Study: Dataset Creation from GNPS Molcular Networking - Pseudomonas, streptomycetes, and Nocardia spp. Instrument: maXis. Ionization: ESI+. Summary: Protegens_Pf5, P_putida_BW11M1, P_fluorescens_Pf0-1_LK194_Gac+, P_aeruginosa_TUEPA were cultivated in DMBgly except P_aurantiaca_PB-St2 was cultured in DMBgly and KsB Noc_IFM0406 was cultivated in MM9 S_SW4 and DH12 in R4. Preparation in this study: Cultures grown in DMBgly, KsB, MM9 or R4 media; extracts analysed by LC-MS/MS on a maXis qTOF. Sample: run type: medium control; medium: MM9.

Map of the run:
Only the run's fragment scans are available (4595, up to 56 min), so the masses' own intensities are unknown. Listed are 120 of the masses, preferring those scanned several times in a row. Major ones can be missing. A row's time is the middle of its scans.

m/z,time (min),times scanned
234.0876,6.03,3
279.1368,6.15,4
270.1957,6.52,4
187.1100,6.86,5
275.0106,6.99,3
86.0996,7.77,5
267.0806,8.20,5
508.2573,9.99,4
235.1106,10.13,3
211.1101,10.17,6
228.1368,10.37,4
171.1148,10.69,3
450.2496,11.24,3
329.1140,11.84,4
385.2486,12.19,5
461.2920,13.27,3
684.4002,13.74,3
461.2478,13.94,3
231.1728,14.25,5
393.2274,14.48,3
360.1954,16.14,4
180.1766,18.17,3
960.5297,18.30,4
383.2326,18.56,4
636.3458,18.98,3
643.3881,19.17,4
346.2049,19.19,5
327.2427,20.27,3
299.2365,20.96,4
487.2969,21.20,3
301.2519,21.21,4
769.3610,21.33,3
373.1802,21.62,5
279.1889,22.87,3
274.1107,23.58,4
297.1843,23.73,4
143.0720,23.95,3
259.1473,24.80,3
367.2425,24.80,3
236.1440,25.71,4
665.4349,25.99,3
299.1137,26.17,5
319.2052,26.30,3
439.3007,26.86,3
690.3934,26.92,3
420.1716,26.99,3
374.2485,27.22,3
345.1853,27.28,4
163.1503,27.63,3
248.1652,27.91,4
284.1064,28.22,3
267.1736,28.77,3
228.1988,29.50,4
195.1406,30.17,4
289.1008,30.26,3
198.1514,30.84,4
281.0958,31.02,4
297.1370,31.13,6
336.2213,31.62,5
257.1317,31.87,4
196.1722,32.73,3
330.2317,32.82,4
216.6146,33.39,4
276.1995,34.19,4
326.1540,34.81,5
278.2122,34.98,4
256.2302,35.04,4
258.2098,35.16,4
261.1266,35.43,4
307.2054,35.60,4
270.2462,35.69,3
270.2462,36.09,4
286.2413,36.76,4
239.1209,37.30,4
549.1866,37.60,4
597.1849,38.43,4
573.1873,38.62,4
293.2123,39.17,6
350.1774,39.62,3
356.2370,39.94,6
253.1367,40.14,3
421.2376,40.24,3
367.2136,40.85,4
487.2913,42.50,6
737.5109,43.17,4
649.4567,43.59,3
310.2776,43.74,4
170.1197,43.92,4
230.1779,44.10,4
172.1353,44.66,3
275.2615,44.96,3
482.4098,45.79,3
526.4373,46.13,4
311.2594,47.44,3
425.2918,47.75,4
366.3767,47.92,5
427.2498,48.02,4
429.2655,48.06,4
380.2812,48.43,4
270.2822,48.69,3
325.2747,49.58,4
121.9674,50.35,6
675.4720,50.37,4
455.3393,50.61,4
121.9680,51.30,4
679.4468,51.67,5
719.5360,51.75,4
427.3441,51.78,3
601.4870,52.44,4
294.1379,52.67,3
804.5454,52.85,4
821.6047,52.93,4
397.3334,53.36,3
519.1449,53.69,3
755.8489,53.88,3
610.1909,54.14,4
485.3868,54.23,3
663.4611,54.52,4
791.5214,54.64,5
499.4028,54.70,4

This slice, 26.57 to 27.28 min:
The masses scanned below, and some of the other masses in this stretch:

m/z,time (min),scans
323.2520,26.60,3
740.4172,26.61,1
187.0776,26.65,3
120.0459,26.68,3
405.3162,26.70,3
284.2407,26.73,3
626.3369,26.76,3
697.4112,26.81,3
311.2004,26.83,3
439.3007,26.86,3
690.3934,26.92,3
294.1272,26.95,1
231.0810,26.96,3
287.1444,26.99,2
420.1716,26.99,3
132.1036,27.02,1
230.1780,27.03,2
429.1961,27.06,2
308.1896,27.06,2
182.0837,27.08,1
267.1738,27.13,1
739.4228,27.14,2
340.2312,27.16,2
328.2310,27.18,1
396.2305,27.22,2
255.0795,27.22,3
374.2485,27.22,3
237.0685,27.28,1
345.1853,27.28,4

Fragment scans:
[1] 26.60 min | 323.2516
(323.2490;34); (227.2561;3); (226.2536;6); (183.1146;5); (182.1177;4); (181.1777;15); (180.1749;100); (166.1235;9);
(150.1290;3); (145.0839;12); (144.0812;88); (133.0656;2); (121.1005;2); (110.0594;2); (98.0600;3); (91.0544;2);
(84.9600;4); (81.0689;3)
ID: Tentative composition C22H31N2+.
Fragment ions: m/z 144.0812 C10H10N+ | m/z 180.1749 C12H22N+ | m/z 323.2490 precursor

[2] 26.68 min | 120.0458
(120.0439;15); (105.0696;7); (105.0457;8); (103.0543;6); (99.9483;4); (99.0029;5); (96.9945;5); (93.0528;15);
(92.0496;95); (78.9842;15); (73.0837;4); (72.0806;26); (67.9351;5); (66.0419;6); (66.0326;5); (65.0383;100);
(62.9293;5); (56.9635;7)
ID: [M+H-H2O]+ of C7H7NO2; best candidate, uncertain: 2-Aminobenzoic acid, Nc1ccccc1C(=O)O.
Fragment ions: m/z 65.0383 C5H5+ | m/z 92.0496 C6H6N+ | m/z 120.0439 precursor
Structure candidates for C7H7NO2 [M+H-H2O]+, most likely first: 2-Aminobenzoic acid, Nc1ccccc1C(=O)O, p=59% | not listed, p=41%

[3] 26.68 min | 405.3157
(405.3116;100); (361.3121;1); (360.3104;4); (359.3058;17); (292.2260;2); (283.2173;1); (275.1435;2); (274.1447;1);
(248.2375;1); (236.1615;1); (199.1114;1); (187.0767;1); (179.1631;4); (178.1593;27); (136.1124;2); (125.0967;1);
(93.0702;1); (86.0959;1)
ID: Losses from the precursor: CH2O2 to 359.3058. Small ions: 136.1124 C9H14N+. Ranked ion formulas (unconfirmed): C24H41N2O3+ 0.37.

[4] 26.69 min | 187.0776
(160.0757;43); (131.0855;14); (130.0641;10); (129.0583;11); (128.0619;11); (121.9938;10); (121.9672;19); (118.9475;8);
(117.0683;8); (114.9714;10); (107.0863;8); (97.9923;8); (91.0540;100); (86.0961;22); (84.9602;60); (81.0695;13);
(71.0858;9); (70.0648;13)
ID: Small ions: 107.0863 C8H11+, 81.0695 C6H9+, 71.0858 C5H11+.

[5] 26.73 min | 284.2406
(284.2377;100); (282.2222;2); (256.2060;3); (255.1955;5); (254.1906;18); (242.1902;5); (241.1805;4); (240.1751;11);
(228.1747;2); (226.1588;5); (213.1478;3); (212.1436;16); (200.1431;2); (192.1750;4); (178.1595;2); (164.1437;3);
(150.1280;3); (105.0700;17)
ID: Tentative composition C20H30N+.
Fragment ions: m/z 105.0700 C8H9+ | m/z 150.1280 C10H16N+ | m/z 164.1437 C11H18N+ | m/z 178.1595 C12H20N+ | m/z 192.1750 C13H22N+ | m/z 200.1431 C14H18N+ | m/z 212.1436 C15H18N+ | m/z 226.1588 C16H20N+ | m/z 228.1747 C16H22N+ | m/z 240.1751 C17H22N+ | m/z 242.1902 C17H24N+ | m/z 254.1906 C18H24N+ | m/z 256.2060 C18H26N+ | m/z 284.2377 precursor

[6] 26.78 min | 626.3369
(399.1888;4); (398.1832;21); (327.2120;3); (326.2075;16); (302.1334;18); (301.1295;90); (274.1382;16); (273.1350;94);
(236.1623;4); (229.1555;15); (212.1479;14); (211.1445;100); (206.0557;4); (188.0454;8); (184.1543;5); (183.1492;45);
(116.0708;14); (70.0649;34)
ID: C31H44N7O7+; most likely C31H43N7O7 as [M+H]+. No structure assigned.
Fragment ions: m/z 70.0649 C4H8N+ | m/z 116.0708 C5H10NO2+ | m/z 183.1492 C10H19N2O+ | m/z 188.0454 C9H6N3O2+ | m/z 211.1445 C11H19N2O2+ | m/z 229.1555 C11H21N2O3+ | m/z 273.1350 C14H17N4O2+ | m/z 326.2075 C16H28N3O4+ | m/z 398.1832 C20H24N5O4+

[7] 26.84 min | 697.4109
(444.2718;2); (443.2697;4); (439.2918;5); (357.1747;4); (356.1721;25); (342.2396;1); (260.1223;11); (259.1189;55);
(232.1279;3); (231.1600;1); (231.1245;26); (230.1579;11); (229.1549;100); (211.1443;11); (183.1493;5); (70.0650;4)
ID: Tentative composition C35H53N8O7+.
Fragment ions: m/z 70.0650 C4H8N+ | m/z 183.1493 C10H19N2O+ | m/z 211.1443 C11H19N2O2+ | m/z 229.1549 C11H21N2O3+ | m/z 231.1245 C12H15N4O+ | m/z 443.2697 C29H35N2O2+

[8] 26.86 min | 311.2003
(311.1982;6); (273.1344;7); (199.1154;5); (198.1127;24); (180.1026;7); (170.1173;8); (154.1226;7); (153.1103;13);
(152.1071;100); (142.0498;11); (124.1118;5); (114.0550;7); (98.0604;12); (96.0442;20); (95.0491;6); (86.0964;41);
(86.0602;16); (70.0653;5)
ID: The ion is C16H27N2O4+.
Fragment ions: m/z 70.0653 C4H8N+ | m/z 86.0602 C4H8NO+ | m/z 86.0964 C5H12N+ | m/z 95.0491 C6H7O+ | m/z 96.0442 C5H6NO+ | m/z 98.0604 C5H8NO+ | m/z 114.0550 C5H8NO2+ | m/z 124.1118 C8H14N+ | m/z 142.0498 C6H8NO3+ | m/z 152.1071 C9H14NO+ | m/z 154.1226 C9H16NO+ | m/z 170.1173 C9H16NO2+ | m/z 180.1026 C10H14NO2+ | m/z 198.1127 C10H16NO3+ | m/z 311.1982 precursor

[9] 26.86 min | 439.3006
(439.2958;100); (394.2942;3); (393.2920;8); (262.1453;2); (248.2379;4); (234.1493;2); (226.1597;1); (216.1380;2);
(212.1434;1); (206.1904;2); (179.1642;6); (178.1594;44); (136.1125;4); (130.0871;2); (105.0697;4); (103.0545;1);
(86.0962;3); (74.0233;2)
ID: Losses from the precursor: CH2O2 to 393.2920. Ranked ion formulas (unconfirmed): C27H39N2O3+ 0.77. If right, neutral C27H38N2O3, [M+H]+. Under C27H39N2O3+: peaks explained: 393.2920 C26H37N2O+, 248.2379 C17H30N+, 234.1493 C14H20NO2+, 216.1380 C14H18NO+, 206.1904 C14H24N+, 178.1594 C12H20N+, 136.1125 C9H14N+, 130.0871 C6H12NO2+, 105.0697 C8H9+, 86.0962 C5H12N+.

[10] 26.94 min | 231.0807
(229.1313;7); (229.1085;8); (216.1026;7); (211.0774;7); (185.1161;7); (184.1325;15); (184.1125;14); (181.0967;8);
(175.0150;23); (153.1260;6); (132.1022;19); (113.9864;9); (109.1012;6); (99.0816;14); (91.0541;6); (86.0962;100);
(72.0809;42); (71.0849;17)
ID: Losses from the precursor: C4H8 to 175.0150. Small ions: 132.1022 C6H14NO2+, 109.1012 C8H13+, 91.0541 C7H7+, 86.0962 C5H12N+, 72.0809 C4H10N+.

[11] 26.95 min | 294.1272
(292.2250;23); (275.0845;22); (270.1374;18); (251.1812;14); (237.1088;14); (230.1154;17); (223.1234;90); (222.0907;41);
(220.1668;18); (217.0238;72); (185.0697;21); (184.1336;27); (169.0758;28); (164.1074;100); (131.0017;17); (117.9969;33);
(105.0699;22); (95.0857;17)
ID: Small ions: 164.1074 C10H14NO+, 105.0699 C8H9+, 95.0857 C7H11+.

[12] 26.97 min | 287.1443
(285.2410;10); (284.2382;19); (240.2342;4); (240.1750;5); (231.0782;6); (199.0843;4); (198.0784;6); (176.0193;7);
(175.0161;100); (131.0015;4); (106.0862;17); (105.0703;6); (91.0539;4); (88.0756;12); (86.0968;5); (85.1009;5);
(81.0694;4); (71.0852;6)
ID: Small ions: 106.0862 C4H12NO2+, 105.0703 C8H9+, 88.0756 C4H10NO+, 85.1009 C6H13+, 71.0852 C5H11+.

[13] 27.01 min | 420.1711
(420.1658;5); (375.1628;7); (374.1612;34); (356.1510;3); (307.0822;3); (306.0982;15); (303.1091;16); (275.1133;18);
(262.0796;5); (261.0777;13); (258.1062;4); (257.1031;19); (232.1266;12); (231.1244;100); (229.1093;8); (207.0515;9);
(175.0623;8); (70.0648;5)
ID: C22H22N5O4+; most likely C22H21N5O4 as [M+H]+. No structure assigned.
Fragment ions: m/z 70.0648 C4H8N+ | m/z 175.0623 C8H7N4O+ | m/z 207.0515 C8H7N4O3+ | m/z 229.1093 C12H13N4O+ | m/z 231.1244 C12H15N4O+ | m/z 257.1031 C13H13N4O2+ | m/z 261.0777 C15H9N4O+ | m/z 275.1133 C13H15N4O3+ | m/z 303.1091 C14H15N4O4+ | m/z 306.0982 C16H12N5O2+ | m/z 374.1612 C21H20N5O2+ | m/z 420.1658 precursor

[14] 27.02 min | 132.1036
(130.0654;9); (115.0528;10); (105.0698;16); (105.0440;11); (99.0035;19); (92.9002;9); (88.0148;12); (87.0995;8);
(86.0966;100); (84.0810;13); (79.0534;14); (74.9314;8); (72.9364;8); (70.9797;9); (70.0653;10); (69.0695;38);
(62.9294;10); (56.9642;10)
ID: The ion is C6H14NO2+. May be an in-source fragment.
Fragment ions: m/z 69.0695 C5H9+ | m/z 70.0653 C4H8N+ | m/z 79.0534 C6H7+ | m/z 84.0810 C5H10N+ | m/z 86.0966 C5H12N+

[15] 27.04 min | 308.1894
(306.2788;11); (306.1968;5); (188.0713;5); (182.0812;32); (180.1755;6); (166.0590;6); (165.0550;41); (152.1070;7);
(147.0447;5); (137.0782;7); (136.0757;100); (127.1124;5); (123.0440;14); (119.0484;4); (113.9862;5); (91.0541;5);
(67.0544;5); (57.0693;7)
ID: [M+H]+ of C17H25NO4; best candidate, uncertain: Tyr-C8:0, CCCCCCCC(=O)NC(Cc1ccc(O)cc1)C(=O)O. Class: Carboxylic acids and derivatives.
Fragment ions: m/z 57.0693 C4H9+ | m/z 67.0544 C5H7+ | m/z 91.0541 C7H7+ | m/z 119.0484 C8H7O+ | m/z 123.0440 C7H7O2+ | m/z 127.1124 C8H15O+ | m/z 136.0757 C8H10NO+ | m/z 147.0447 C9H7O2+ | m/z 152.1070 C9H14NO+ | m/z 165.0550 C9H9O3+ | m/z 180.1755 C12H22N+ | m/z 182.0812 C9H12NO3+
Structure candidates for C17H25NO4 [M+H]+, most likely first: Tyr-C8:0, CCCCCCCC(=O)NC(Cc1ccc(O)cc1)C(=O)O, p=68% | not listed, p=32%

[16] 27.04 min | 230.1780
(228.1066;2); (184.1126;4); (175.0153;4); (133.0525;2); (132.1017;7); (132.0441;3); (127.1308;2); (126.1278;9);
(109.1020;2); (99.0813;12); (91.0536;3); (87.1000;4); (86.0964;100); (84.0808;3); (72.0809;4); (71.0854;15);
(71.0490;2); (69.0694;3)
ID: C12H24NO3+; most likely C12H23NO3 as [M+H]+. No structure assigned. Class: Carboxylic acids and derivatives.
Fragment ions: m/z 71.0854 C5H11+ | m/z 86.0964 C5H12N+ | m/z 99.0813 C6H11O+ | m/z 126.1278 C8H16N+ | m/z 132.1017 C6H14NO2+

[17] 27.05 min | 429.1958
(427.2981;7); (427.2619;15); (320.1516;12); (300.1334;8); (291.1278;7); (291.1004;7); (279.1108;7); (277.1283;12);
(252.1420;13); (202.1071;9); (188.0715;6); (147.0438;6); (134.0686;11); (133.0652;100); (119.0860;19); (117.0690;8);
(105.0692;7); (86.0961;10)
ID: Tentative composition C24H29O7+.
Fragment ions: m/z 105.0692 C8H9+ | m/z 117.0690 C9H9+ | m/z 119.0860 C9H11+ | m/z 133.0652 C9H9O+ | m/z 147.0438 C9H7O2+ | m/z 277.1283 C12H21O7+

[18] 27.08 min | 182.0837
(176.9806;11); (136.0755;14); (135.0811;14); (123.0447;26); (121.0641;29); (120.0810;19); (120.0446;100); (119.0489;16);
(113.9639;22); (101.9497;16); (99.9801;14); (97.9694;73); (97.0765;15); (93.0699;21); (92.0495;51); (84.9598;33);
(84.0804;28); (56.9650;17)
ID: Losses from the precursor: CH2O2 to 136.0755. Small ions: 135.0811 C9H11O+, 123.0447 C7H7O2+, 120.0810 C8H10N+.

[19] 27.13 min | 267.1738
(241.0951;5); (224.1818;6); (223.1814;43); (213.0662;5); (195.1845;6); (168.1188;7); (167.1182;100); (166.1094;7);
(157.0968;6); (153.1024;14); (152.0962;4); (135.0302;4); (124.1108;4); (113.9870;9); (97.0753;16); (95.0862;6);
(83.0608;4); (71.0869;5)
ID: Losses from the precursor: CO2 to 223.1814. Small ions: 95.0862 C7H11+.

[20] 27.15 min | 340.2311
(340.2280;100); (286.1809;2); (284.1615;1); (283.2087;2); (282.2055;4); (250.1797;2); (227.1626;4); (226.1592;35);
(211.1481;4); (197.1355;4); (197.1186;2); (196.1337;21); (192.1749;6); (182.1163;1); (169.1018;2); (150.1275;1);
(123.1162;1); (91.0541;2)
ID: Ranked ion formulas (unconfirmed): C22H30NO2+ 0.70. If right, neutral C22H29NO2, [M+H]+. Under C22H30NO2+: assigned product ions: 286.1809 C18H24NO2+, 250.1797 C15H24NO2+, 226.1592 C16H20N+, 211.1481 C16H19+, 196.1337 C11H18NO2+, 192.1749 C13H22N+, 169.1018 C13H13+, 91.0541 C7H7+.

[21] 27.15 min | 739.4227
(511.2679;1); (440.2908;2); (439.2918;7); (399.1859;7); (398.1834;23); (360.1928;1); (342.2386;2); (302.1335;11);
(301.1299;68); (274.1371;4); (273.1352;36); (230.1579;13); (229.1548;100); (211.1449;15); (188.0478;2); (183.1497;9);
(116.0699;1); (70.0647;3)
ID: C37H55N8O8+; most likely C37H54N8O8 as [M+H]+. No structure assigned. Class: Carboxylic acids and derivatives.
Fragment ions: m/z 183.1497 C10H19N2O+ | m/z 211.1449 C11H19N2O2+ | m/z 229.1548 C11H21N2O3+ | m/z 273.1352 C14H17N4O2+ | m/z 301.1299 C15H17N4O3+ | m/z 398.1834 C20H24N5O4+

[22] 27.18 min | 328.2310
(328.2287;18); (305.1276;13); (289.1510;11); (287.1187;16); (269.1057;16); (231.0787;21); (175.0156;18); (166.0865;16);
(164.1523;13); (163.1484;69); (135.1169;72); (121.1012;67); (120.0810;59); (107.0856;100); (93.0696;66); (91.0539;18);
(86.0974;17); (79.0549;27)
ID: C21H30NO2+; most likely C21H29NO2 as [M+H]+. No structure assigned.
Fragment ions: m/z 79.0549 C6H7+ | m/z 86.0974 C5H12N+ | m/z 91.0539 C7H7+ | m/z 93.0696 C7H9+ | m/z 107.0856 C8H11+ | m/z 120.0810 C8H10N+ | m/z 121.1012 C9H13+ | m/z 135.1169 C10H15+ | m/z 163.1484 C12H19+ | m/z 166.0865 C9H12NO2+ | m/z 328.2287 precursor
Structure candidates for C21H29NO2 [M+H]+, most likely first: CC(NC(Cc1ccccc1)C(=O)O)C12CC3CC(CC(C3)C1)C2 (in silico), p=9% | O=C(O)C(Cc1ccccc1)NCCC12CC3CC(CC(C3)C1)C2 (in silico), p=4% | not listed, p=87%

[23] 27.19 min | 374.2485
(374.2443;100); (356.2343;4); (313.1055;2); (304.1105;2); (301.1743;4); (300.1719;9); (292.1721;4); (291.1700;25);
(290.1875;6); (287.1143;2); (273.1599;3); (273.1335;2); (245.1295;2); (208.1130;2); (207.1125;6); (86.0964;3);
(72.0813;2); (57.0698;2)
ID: C21H32N3O3+; most likely C21H31N3O3 as [M+H]+. No structure assigned. This scan alone may not settle the call.
Fragment ions: m/z 57.0698 C4H9+ | m/z 72.0813 C4H10N+ | m/z 86.0964 C5H12N+ | m/z 207.1125 C11H15N2O2+ | m/z 245.1295 C14H17N2O2+ | m/z 273.1599 C16H21N2O2+ | m/z 290.1875 C16H24N3O2+ | m/z 291.1700 C16H23N2O3+ | m/z 300.1719 C17H22N3O2+ | m/z 356.2343 C21H30N3O2+ | m/z 374.2443 precursor

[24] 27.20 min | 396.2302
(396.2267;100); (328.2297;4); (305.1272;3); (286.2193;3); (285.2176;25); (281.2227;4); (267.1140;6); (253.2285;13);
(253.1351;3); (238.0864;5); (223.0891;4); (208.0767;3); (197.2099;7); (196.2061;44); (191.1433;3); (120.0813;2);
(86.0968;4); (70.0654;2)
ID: Comes out with scan 23, and together they fit one molecule, C21H31N3O3, as [M+H]+ there and [M+Na]+ here. That would make the ion C21H31N3NaO3+.
Fragment ions: m/z 70.0654 C4H8N+ | m/z 86.0968 C5H12N+ | m/z 120.0813 C8H10N+ | m/z 191.1433 C13H19O+ | m/z 196.2061 C13H26N+ | m/z 208.0767 C14H10NO+ | m/z 253.2285 C15H29N2O+ | m/z 281.2227 C16H29N2O2+ | m/z 285.2176 C15H29N2O3+ | m/z 396.2267 precursor

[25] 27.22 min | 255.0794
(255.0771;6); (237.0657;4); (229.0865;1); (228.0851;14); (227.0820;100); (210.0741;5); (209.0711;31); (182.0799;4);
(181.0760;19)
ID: C14H11N2O3+; most likely C14H10N2O3 as [M+H]+. No structure assigned.
Fragment ions: m/z 181.0760 C12H9N2+ | m/z 209.0711 C13H9N2O+ | m/z 227.0820 C13H11N2O2+ | m/z 255.0771 precursor
Structure candidates for C14H10N2O3 [M+H]+, most likely first: 9H-Pyrido(3,4-b)indole-3-carboxylic acid, 1-acetyl-, CC(=O)c1nc(C(=O)O)cc2c1[nH]c1ccccc12, p=15% | O=C(O)c1cc2c([nH]c3ccccc32)c(C=CO)n1 (in silico), p=10% | not listed, p=75%

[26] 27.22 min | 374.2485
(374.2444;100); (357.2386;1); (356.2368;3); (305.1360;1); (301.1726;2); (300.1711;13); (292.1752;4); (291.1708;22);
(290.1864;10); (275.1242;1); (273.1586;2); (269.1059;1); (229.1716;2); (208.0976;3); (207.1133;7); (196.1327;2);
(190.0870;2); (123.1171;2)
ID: C21H32N3O3+; most likely C21H31N3O3 as [M+H]+. No structure assigned.
Fragment ions: m/z 123.1171 C9H15+ | m/z 190.0870 C11H12NO2+ | m/z 196.1327 C11H18NO2+ | m/z 207.1133 C11H15N2O2+ | m/z 208.0976 C11H14NO3+ | m/z 290.1864 C16H24N3O2+ | m/z 291.1708 C16H23N2O3+ | m/z 300.1711 C17H22N3O2+ | m/z 374.2444 precursor

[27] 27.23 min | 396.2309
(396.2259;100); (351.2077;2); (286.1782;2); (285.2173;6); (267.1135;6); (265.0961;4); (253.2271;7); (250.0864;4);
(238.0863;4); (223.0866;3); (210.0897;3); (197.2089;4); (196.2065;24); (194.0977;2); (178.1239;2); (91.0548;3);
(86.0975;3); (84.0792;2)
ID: Elutes with scan 23, and together they fit one molecule, C21H31N3O3, as [M+H]+ there and [M+Na]+ here. So this ion is probably C21H31N3NaO3+.
Fragment ions: m/z 86.0975 C5H12N+ | m/z 91.0548 C7H7+ | m/z 196.2065 C13H26N+ | m/z 210.0897 C12H13NNaO+ | m/z 253.2271 C15H29N2O+ | m/z 265.0961 C14H14N2NaO2+ | m/z 285.2173 C15H29N2O3+ | m/z 286.1782 C16H25NNaO2+ | m/z 396.2259 precursor

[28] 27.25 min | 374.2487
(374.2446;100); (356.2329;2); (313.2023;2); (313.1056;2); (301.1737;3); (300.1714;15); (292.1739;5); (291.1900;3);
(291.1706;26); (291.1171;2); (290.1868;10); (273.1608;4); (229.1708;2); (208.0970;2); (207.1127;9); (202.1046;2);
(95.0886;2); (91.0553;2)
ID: C21H32N3O3+; most likely C21H31N3O3 as [M+H]+. No structure assigned.
Fragment ions: m/z 91.0553 C7H7+ | m/z 207.1127 C11H15N2O2+ | m/z 208.0970 C11H14NO3+ | m/z 229.1708 C15H21N2+ | m/z 273.1608 C16H21N2O2+ | m/z 290.1868 C16H24N3O2+ | m/z 291.1706 C16H23N2O3+ | m/z 300.1714 C17H22N3O2+ | m/z 356.2329 C21H30N3O2+ | m/z 374.2446 precursor

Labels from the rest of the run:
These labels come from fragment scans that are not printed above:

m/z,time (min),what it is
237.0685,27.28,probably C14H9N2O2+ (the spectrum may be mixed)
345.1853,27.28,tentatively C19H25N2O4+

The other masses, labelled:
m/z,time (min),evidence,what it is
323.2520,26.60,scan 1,tentatively C22H31N2+
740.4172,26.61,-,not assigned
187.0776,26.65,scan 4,not assigned
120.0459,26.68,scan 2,"tentatively 2-Aminobenzoic acid, C7H7NO2 [M+H-H2O]+"
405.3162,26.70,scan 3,not assigned
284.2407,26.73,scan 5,tentatively C20H30N+
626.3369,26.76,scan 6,probably C31H43N7O7 [M+H]+
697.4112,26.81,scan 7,tentatively C35H53N8O7+
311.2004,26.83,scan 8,C16H27N2O4+
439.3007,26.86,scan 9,not assigned
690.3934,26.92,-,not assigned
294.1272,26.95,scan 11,not assigned
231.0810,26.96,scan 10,not assigned
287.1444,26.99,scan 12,not assigned
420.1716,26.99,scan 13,probably C22H21N5O4 [M+H]+
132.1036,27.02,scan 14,C6H14NO2+
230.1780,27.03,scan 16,probably C12H23NO3 [M+H]+
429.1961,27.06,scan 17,tentatively C24H29O7+
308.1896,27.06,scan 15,"tentatively Tyr-C8:0, C17H25NO4 [M+H]+"
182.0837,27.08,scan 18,not assigned
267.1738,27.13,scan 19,not assigned
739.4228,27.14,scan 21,probably C37H54N8O8 [M+H]+
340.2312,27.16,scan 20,not assigned
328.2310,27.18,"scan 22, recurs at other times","probably C21H29NO2 [M+H]+ (perhaps background, or a peak's tail)"
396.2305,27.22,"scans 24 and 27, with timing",probably [M+Na]+ of the molecule that gives 374.2485 (C21H31N3O3)
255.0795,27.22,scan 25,probably C14H10N2O3 [M+H]+
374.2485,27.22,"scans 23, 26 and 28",probably C21H31N3O3 [M+H]+

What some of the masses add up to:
- At 27.22 min, 2 masses probably come from one molecule, C21H31N3O3: 374.2485 [M+H]+ and 396.2305 [M+Na]+.